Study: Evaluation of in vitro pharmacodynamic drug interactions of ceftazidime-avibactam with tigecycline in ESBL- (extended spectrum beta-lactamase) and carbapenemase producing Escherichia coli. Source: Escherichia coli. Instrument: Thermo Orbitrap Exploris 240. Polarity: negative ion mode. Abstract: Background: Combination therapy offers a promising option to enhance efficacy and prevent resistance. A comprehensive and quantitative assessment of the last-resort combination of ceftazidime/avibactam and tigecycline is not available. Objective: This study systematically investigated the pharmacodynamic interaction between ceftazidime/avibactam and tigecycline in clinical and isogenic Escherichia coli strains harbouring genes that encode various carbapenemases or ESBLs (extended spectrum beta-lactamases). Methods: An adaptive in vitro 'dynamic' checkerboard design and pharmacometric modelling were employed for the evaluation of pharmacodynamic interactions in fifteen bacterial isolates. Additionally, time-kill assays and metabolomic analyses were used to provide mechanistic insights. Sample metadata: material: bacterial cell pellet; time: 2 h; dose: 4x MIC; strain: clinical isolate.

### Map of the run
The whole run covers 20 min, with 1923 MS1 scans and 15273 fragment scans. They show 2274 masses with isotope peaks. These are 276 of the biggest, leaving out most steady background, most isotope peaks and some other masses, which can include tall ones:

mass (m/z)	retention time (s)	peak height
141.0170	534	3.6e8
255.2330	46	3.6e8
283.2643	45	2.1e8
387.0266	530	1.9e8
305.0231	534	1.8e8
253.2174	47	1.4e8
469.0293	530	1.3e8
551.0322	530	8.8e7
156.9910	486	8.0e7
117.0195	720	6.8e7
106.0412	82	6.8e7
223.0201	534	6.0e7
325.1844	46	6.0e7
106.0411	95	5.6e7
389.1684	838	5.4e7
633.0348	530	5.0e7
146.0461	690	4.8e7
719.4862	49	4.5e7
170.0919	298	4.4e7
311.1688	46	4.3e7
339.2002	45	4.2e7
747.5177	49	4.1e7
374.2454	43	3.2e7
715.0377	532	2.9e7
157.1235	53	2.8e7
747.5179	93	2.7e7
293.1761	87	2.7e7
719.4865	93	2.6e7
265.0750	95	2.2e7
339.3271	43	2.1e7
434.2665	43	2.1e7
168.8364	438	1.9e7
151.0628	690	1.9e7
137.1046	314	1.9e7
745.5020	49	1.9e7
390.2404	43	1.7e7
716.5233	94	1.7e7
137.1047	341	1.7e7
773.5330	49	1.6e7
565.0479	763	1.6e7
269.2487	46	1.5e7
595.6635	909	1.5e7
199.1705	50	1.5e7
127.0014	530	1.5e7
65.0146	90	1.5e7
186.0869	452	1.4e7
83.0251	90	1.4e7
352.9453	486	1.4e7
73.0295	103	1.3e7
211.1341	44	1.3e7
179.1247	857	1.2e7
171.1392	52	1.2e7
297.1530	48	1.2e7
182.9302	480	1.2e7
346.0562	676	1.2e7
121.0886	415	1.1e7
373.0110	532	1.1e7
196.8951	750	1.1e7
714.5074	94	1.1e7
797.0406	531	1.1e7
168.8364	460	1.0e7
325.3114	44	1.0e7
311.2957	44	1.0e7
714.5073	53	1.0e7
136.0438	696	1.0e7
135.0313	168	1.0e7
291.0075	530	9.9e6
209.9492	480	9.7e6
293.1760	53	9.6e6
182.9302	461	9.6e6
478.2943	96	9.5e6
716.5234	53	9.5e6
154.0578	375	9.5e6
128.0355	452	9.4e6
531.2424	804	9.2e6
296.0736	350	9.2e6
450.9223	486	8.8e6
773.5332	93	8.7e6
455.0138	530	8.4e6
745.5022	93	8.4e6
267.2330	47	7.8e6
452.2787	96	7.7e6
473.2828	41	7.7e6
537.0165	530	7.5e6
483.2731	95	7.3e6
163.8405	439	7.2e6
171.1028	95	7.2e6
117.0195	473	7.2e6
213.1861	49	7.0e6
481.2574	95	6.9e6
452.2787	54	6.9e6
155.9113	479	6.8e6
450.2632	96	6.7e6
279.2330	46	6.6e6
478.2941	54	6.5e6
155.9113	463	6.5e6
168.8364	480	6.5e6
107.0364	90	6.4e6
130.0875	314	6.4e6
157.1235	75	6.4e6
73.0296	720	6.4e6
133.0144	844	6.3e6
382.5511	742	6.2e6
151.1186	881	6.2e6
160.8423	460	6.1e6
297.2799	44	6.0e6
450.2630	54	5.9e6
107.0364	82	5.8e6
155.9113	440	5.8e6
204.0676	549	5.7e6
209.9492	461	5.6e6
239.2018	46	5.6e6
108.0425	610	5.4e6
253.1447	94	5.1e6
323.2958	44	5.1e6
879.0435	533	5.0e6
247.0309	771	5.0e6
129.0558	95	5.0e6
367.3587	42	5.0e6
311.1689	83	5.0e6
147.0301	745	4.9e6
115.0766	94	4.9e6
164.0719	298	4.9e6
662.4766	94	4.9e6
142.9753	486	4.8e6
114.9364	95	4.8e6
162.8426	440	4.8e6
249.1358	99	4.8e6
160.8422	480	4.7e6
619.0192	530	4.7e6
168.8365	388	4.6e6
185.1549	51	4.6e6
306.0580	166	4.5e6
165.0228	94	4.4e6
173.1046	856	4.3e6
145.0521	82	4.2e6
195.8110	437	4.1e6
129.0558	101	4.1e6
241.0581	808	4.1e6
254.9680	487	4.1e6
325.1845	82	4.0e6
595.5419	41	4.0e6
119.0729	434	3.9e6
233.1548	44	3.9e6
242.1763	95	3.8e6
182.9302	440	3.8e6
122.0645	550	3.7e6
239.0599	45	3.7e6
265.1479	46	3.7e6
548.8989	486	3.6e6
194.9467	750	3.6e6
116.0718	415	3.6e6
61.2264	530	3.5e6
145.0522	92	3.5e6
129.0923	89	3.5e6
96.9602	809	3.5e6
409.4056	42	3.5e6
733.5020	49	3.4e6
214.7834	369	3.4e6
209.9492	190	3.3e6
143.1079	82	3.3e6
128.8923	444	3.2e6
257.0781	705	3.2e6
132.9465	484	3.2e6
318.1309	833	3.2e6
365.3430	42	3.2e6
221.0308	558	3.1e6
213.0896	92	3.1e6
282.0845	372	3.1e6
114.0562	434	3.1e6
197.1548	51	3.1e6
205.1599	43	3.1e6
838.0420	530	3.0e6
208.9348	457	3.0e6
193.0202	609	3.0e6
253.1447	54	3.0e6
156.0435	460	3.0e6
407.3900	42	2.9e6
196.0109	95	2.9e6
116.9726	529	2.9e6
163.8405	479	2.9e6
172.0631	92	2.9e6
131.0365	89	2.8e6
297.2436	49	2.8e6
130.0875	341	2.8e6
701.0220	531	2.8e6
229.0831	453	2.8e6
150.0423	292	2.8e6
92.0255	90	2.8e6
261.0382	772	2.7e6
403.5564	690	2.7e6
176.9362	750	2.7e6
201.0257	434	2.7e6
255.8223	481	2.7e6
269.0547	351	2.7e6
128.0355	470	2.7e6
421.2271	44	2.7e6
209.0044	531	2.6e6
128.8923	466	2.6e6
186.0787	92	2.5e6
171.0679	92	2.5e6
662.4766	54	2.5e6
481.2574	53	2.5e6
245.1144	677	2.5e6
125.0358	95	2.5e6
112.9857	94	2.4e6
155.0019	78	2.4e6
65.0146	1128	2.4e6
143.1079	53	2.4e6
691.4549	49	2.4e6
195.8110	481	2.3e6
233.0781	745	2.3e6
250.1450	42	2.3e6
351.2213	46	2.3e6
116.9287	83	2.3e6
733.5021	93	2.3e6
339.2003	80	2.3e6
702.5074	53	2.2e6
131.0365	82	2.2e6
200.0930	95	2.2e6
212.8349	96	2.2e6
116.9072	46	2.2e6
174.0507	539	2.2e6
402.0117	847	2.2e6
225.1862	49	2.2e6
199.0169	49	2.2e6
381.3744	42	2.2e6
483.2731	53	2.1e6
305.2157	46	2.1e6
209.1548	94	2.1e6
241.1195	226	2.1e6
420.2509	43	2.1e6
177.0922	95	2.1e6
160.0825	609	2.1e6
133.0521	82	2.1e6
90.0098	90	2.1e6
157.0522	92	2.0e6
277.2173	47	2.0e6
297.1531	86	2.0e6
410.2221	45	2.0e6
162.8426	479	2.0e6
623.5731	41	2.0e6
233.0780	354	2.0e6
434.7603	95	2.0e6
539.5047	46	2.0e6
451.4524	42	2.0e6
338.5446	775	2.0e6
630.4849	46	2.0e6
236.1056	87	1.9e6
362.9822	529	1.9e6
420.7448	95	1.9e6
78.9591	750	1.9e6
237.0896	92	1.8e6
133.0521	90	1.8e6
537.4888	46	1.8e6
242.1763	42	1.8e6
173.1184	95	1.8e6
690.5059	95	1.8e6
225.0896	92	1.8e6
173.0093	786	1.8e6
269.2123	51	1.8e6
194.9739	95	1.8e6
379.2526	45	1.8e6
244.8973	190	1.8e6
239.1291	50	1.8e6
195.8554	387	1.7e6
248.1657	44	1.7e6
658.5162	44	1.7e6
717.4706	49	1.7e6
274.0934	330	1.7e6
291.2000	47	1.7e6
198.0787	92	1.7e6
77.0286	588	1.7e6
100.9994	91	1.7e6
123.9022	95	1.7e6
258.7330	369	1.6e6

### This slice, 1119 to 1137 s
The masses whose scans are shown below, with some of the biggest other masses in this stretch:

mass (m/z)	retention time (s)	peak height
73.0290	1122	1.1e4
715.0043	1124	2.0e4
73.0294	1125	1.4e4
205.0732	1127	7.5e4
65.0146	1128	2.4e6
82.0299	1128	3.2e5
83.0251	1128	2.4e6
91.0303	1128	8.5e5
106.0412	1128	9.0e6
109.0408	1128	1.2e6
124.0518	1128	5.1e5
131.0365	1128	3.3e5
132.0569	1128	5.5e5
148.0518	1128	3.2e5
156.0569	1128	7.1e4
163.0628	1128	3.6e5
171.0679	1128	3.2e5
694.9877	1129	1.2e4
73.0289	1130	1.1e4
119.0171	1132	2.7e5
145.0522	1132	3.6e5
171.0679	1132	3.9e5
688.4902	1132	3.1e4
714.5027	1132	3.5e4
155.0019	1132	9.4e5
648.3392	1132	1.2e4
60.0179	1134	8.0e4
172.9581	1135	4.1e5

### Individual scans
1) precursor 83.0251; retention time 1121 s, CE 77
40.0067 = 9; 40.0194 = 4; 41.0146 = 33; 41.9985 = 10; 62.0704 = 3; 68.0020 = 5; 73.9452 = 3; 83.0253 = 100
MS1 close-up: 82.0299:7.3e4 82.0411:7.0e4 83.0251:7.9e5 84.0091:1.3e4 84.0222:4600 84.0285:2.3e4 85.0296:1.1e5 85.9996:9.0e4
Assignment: Ion C3H3N2O-, likely [M-H]- of C3H4N2O; structure open.
Peak formulas, by exact mass: 40.0194 C2H2N- loss of HNCO; 41.9985 CNO- loss of C2H3N; 68.0020 C2N2O-•; 83.0253 C3H3N2O- (precursor)
Chance of each structure for C3H4N2O [M-H]-: 31% N-cyanoacetamide, CC(=O)NC#N; 69% other

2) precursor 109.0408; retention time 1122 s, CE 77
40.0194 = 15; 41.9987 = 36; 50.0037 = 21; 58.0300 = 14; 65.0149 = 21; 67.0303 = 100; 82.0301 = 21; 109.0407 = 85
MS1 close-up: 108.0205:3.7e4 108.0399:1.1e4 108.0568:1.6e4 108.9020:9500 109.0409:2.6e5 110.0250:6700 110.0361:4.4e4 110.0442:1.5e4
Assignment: Ion C5H5N2O-, likely [M-H]- of C5H6N2O; structure open.
Peak formulas, by exact mass: 40.0194 C2H2N- loss of C3H3NO; 41.9987 CNO- loss of C4H5N; 50.0037 C3N- loss of C2H5NO; 65.0149 C3HN2- loss of C2H4O; 67.0303 C3H3N2- loss of C2H2O; 82.0301 C4H4NO- loss of HCN; 109.0407 C5H5N2O- (precursor)
Chance of each structure for C5H6N2O [M-H]-: 30% N-[(Z)-2-cyanoethenyl]acetamide, CC(=O)NC=CC#N; 8% N-(1-cyanoethenyl)acetamide, C=C(C#N)NC(C)=O; 62% other

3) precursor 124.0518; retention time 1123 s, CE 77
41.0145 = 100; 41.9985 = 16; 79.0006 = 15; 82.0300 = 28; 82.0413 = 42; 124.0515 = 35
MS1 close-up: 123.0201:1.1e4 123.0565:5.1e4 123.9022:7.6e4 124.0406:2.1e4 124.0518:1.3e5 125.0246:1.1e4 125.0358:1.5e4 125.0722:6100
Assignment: Composition C5H6N3O-; not identified further.
Peak formulas, by exact mass: 41.9985 CNO- loss of C4H6N2; 82.0300 C4H4NO- loss of CH2N2; 82.0413 C3H4N3- loss of C2H2O; 124.0515 C5H6N3O- (precursor)

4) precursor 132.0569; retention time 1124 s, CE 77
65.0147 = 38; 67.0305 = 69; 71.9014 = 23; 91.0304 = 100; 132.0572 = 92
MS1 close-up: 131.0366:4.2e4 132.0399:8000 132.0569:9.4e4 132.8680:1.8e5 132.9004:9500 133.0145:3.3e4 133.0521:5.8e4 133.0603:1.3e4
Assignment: Ion C7H6N3-, likely [M-H]- of C7H7N3; structure open.
Peak formulas, by exact mass: 65.0147 C3HN2- loss of C4H5N; 67.0305 C3H3N2- loss of C4H3N; 91.0304 C5H3N2- loss of C2H3N; 132.0572 C7H6N3- (precursor)

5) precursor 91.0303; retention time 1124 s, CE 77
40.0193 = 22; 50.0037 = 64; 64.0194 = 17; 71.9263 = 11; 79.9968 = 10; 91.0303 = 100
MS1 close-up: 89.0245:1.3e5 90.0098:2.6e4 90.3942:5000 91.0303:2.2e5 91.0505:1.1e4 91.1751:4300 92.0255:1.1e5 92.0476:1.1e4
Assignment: Composition C5H3N2-; not identified further.
Peak formulas, by exact mass: 50.0037 C3N- loss of C2H3N; 64.0194 C4H2N- loss of HCN; 91.0303 C5H3N2- (precursor)

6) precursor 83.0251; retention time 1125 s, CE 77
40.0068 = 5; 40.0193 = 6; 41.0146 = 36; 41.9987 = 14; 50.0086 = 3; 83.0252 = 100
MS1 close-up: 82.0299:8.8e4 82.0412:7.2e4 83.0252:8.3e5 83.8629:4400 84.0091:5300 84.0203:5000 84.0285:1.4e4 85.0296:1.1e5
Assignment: Ion C3H3N2O-, likely [M-H]- of C3H4N2O; structure open.
Peak formulas, by exact mass: 40.0193 C2H2N- loss of HNCO; 41.9987 CNO- loss of C2H3N; 83.0252 C3H3N2O- (precursor)
Chance of each structure for C3H4N2O [M-H]-: 31% N-cyanoacetamide, CC(=O)NC#N; 69% other

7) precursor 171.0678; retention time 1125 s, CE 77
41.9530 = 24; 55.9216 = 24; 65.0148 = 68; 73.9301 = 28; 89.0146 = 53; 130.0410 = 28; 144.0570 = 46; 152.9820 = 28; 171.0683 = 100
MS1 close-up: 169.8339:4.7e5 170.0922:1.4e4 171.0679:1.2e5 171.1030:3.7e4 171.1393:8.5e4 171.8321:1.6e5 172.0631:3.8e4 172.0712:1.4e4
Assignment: Ion C9H7N4-, likely [M-H]- of C9H8N4; structure open.
Peak formulas, by exact mass: 65.0148 C3HN2- loss of C6H6N2; 130.0410 C7H4N3- loss of C2H3N; 144.0570 C8H6N3- loss of HCN; 171.0683 C9H7N4- (precursor)
Chance of each structure for C9H8N4 [M-H]-: 17% C=C1CC(C)=NC(C#N)=C(C#N)N1; 8% 2-[5-(1H-pyrrol-3-yl)-1H-imidazol-2-yl]acetonitrile, N#CCc1ncc(-c2cc[nH]c2)[nH]1; 4% 5,7-dimethyl-6H-1,4-diazepine-2,3-dicarbonitrile, CC1=NC(C#N)=C(C#N)N=C(C)C1; 4% 2-[1-(cyanomethyl)pyrrolidin-2-ylidene]propanedinitrile, N#CCN1CCCC1=C(C#N)C#N; 67% other

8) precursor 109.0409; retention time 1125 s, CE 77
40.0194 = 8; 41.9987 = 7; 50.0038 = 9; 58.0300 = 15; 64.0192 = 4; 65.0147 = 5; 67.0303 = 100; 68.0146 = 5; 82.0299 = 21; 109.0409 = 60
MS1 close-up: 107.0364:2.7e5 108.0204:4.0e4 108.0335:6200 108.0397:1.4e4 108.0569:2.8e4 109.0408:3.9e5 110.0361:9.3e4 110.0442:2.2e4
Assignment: Ion C5H5N2O-, likely [M-H]- of C5H6N2O; structure open.
Peak formulas, by exact mass: 40.0194 C2H2N- loss of C3H3NO; 41.9987 CNO- loss of C4H5N; 50.0038 C3N- loss of C2H5NO; 64.0192 C4H2N- loss of CH3NO; 65.0147 C3HN2- loss of C2H4O; 67.0303 C3H3N2- loss of C2H2O; 68.0146 C3H2NO- loss of C2H3N; 82.0299 C4H4NO- loss of HCN; 109.0409 C5H5N2O- (precursor)
Chance of each structure for C5H6N2O [M-H]-: 30% N-[(Z)-2-cyanoethenyl]acetamide, CC(=O)NC=CC#N; 8% N-(1-cyanoethenyl)acetamide, C=C(C#N)NC(C)=O; 62% other

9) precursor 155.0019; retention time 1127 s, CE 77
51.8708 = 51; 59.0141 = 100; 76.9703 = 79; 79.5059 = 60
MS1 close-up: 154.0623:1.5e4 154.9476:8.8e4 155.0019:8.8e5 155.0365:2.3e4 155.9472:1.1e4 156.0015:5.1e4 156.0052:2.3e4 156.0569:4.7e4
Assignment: Tentative composition C3H7O5S-.
Peak formulas, by exact mass: 59.0141 C2H3O2- loss of CH4O3S; 76.9703 CHO2S- loss of C2H6O3
Chance of each structure: 6% LLQ, O=S(=O)(O)CC(O)CO as [M-H]-; 4% methyl hydroxymethanesulfinate, COS(=O)CO as [M+HCOO]-; 4% 1,2,3-trihydroxypropane-1-sulfinic acid, O=S(O)C(O)C(O)CO as [M-H]-; 86% other

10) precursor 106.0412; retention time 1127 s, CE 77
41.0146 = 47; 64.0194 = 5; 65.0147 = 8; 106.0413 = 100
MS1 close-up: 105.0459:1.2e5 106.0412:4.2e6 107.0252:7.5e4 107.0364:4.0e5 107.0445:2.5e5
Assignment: Ion C5H4N3-, likely [M-H]- of C5H5N3; structure open.
Peak formulas, by exact mass: 64.0194 C4H2N- loss of CH2N2; 65.0147 C3HN2- loss of C2H3N; 106.0413 C5H4N3- (precursor)
Chance of each structure for C5H5N3 [M-H]-: 10% 5-ethynyl-1H-imidazol-2-amine, C#Cc1cnc(N)[nH]1; 4% CC(CC#N)=NC#N (in silico); 86% other

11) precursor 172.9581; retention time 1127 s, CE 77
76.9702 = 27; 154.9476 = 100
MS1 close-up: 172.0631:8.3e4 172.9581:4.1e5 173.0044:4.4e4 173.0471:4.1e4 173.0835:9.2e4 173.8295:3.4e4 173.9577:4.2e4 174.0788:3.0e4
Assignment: Tentative composition C2H5O5S2-. A better scan would help confirm this.
Peak formulas, by exact mass: 76.9702 CHO2S- loss of CH4O3S; 154.9476 C2H3O4S2- loss of H2O

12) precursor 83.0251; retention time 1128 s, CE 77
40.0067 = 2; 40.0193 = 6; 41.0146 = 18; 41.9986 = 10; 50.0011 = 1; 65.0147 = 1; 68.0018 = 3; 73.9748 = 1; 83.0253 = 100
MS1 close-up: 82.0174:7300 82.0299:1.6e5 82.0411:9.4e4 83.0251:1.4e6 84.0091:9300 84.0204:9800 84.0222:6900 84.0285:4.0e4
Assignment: Composition C3H3N2O-; not identified further.
Peak formulas, by exact mass: 40.0193 C2H2N- loss of HNCO; 41.9986 CNO- loss of C2H3N; 65.0147 C3HN2- loss of H2O; 68.0018 C2N2O-•; 83.0253 C3H3N2O- (precursor)

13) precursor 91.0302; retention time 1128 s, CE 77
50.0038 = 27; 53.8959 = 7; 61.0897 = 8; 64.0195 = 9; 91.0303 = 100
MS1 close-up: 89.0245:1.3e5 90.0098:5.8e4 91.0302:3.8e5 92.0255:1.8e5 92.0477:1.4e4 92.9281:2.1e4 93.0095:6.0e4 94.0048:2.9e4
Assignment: Ion C5H3N2-, likely [M-H]- of C5H4N2; structure open.
Peak formulas, by exact mass: 50.0038 C3N- loss of C2H3N; 64.0195 C4H2N- loss of HCN; 91.0303 C5H3N2- (precursor)
Chance of each structure for C5H4N2 [M-H]-: 26% Pyrrole-2-carbonitrile, N#Cc1ccc[nH]1; 8% 1H-pyrrole-3-carbonitrile, N#Cc1cc[nH]c1; 4% 4-isocyanobuta-1,3-dien-1-imine, [C-]#[N+]C=CC=C=N; 62% other

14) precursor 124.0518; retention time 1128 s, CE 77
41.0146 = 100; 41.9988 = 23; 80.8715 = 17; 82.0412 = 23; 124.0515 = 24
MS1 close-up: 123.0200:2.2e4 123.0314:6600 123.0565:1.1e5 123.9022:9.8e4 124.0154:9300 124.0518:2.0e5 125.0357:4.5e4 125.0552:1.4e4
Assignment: Ion C5H6N3O-, likely [M-H]- of C5H7N3O; structure open.
Peak formulas, by exact mass: 41.9988 CNO- loss of C4H6N2; 82.0412 C3H4N3- loss of C2H2O; 124.0515 C5H6N3O- (precursor)

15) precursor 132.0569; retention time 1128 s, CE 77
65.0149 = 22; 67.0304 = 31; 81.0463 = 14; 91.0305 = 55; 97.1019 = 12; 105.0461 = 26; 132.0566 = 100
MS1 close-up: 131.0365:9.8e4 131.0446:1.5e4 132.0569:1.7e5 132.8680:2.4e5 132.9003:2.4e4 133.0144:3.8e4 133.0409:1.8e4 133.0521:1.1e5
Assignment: Composition C7H6N3-; not identified further.
Peak formulas, by exact mass: 65.0149 C3HN2- loss of C4H5N; 67.0304 C3H3N2- loss of C4H3N; 91.0305 C5H3N2- loss of C2H3N; 105.0461 C6H5N2- loss of HCN; 132.0566 C7H6N3- (precursor)

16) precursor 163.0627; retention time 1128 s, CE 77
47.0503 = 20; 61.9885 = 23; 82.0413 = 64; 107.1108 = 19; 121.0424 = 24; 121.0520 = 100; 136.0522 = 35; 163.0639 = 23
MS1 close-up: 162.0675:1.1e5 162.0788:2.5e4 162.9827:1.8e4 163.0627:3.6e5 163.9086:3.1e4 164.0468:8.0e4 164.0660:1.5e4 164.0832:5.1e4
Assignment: Tentative composition C7H7N4O-.
Peak formulas, by exact mass: 82.0413 C3H4N3- loss of C4H3NO; 121.0520 C5H5N4- loss of C2H2O; 136.0522 C6H6N3O- loss of HCN; 163.0639 C7H7N4O- (precursor)

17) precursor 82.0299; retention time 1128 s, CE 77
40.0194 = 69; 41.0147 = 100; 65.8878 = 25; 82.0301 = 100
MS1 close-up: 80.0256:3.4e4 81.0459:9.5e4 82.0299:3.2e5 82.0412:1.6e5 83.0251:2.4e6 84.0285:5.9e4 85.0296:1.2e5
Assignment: Tentative composition C4H4NO-.

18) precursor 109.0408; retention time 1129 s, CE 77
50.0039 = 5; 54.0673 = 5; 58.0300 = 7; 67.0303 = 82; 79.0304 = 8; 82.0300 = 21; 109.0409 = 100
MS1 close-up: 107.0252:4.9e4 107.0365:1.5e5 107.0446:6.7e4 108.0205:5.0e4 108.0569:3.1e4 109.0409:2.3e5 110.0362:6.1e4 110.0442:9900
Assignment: Ion C5H5N2O-, likely [M-H]- of C5H6N2O; structure open.
Peak formulas, by exact mass: 50.0039 C3N- loss of C2H5NO; 67.0303 C3H3N2- loss of C2H2O; 79.0304 C4H3N2- loss of CH2O; 82.0300 C4H4NO- loss of HCN; 109.0409 C5H5N2O- (precursor)
Chance of each structure for C5H6N2O [M-H]-: 31% N-[(Z)-2-cyanoethenyl]acetamide, CC(=O)NC=CC#N; 12% N-(1-cyanoethenyl)acetamide, C=C(C#N)NC(C)=O; 4% 1-Acetylimidazole, CC(=O)n1ccnc1; 53% other

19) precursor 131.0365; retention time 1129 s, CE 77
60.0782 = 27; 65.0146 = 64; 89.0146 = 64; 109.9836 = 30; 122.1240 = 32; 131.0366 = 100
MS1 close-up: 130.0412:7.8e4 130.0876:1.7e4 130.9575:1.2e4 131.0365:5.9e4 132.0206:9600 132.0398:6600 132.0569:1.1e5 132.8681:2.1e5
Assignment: Composition C6H3N4-; not identified further.
Peak formulas, by exact mass: 65.0146 C3HN2- loss of C3H2N2; 131.0366 C6H3N4- (precursor)

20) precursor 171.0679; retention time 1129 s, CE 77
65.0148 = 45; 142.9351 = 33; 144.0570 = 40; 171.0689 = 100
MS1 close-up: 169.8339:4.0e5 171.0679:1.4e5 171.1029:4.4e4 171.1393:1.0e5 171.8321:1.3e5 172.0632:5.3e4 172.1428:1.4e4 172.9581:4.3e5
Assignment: Ion C9H7N4-, likely [M-H]- of C9H8N4; structure open.
Peak formulas, by exact mass: 65.0148 C3HN2- loss of C6H6N2; 144.0570 C8H6N3- loss of HCN; 171.0689 C9H7N4- (precursor)

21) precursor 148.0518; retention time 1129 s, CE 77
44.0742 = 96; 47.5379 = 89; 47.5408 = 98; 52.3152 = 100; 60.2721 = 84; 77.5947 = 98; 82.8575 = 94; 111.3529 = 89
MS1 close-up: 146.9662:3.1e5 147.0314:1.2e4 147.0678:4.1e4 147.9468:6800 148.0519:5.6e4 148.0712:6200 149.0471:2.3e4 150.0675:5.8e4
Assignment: Tentative composition C7H6N3O-. A better scan would help confirm this. Much of the strong signal is not assigned to this ion.

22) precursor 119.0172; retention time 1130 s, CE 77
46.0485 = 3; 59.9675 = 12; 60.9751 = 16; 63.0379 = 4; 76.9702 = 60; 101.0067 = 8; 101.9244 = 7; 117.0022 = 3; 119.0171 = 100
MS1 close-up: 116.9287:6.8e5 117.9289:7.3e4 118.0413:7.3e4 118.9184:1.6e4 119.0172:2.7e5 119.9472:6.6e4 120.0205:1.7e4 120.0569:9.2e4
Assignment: Tentative composition C4H7O2S-.
Peak formulas, by exact mass: 60.9751 CHOS- loss of C3H6O; 76.9702 CHO2S- loss of C3H6; 101.0067 C4H5OS- loss of H2O; 119.0171 C4H7O2S- (precursor)

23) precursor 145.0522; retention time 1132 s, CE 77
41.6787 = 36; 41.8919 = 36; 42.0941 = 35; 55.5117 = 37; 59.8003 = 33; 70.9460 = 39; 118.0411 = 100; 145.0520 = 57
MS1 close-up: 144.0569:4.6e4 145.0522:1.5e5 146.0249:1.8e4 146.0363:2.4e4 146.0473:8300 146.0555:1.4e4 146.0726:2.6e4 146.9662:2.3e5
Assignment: Composition C7H5N4-; not identified further. A better scan would help confirm this. Much of the strong signal is not assigned to this ion.

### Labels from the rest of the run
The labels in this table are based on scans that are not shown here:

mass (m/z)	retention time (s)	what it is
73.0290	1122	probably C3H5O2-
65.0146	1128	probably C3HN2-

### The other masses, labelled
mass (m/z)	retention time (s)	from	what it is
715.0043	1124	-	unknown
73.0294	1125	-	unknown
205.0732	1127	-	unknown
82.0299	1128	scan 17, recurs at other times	tentatively C4H4NO- (perhaps background, or a peak's tail)
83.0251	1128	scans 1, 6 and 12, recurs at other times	probably C3H4N2O [M-H]- (perhaps background, or a peak's tail)
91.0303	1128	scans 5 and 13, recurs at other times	probably C5H4N2 [M-H]- (perhaps background, or a peak's tail)
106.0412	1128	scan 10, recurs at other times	probably C5H5N3 [M-H]- (perhaps background, or a peak's tail)
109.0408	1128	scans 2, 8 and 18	probably C5H6N2O [M-H]-
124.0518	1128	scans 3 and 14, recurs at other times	probably C5H7N3O [M-H]- (perhaps background, or a peak's tail)
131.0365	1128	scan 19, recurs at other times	C6H3N4- (perhaps background, or a peak's tail)
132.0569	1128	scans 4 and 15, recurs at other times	probably C7H7N3 [M-H]- (perhaps background, or a peak's tail)
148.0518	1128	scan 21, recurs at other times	tentatively C7H6N3O- (the spectrum may be mixed) (perhaps background, or a peak's tail)
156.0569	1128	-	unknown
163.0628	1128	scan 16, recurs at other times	tentatively C7H7N4O- (perhaps background, or a peak's tail)
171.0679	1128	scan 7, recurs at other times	probably C9H8N4 [M-H]- (perhaps background, or a peak's tail)
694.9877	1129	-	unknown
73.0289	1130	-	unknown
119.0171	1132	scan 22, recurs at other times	tentatively C4H7O2S- (perhaps background, or a peak's tail)
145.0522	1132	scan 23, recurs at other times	probably C7H5N4- (the spectrum may be mixed) (perhaps background, or a peak's tail)
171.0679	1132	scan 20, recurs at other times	probably C9H8N4 [M-H]- (perhaps background, or a peak's tail)
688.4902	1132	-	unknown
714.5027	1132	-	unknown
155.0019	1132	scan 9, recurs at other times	tentatively C3H7O5S- (perhaps background, or a peak's tail)
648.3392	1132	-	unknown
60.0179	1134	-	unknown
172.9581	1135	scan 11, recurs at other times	tentatively C2H5O5S2- (perhaps background, or a peak's tail)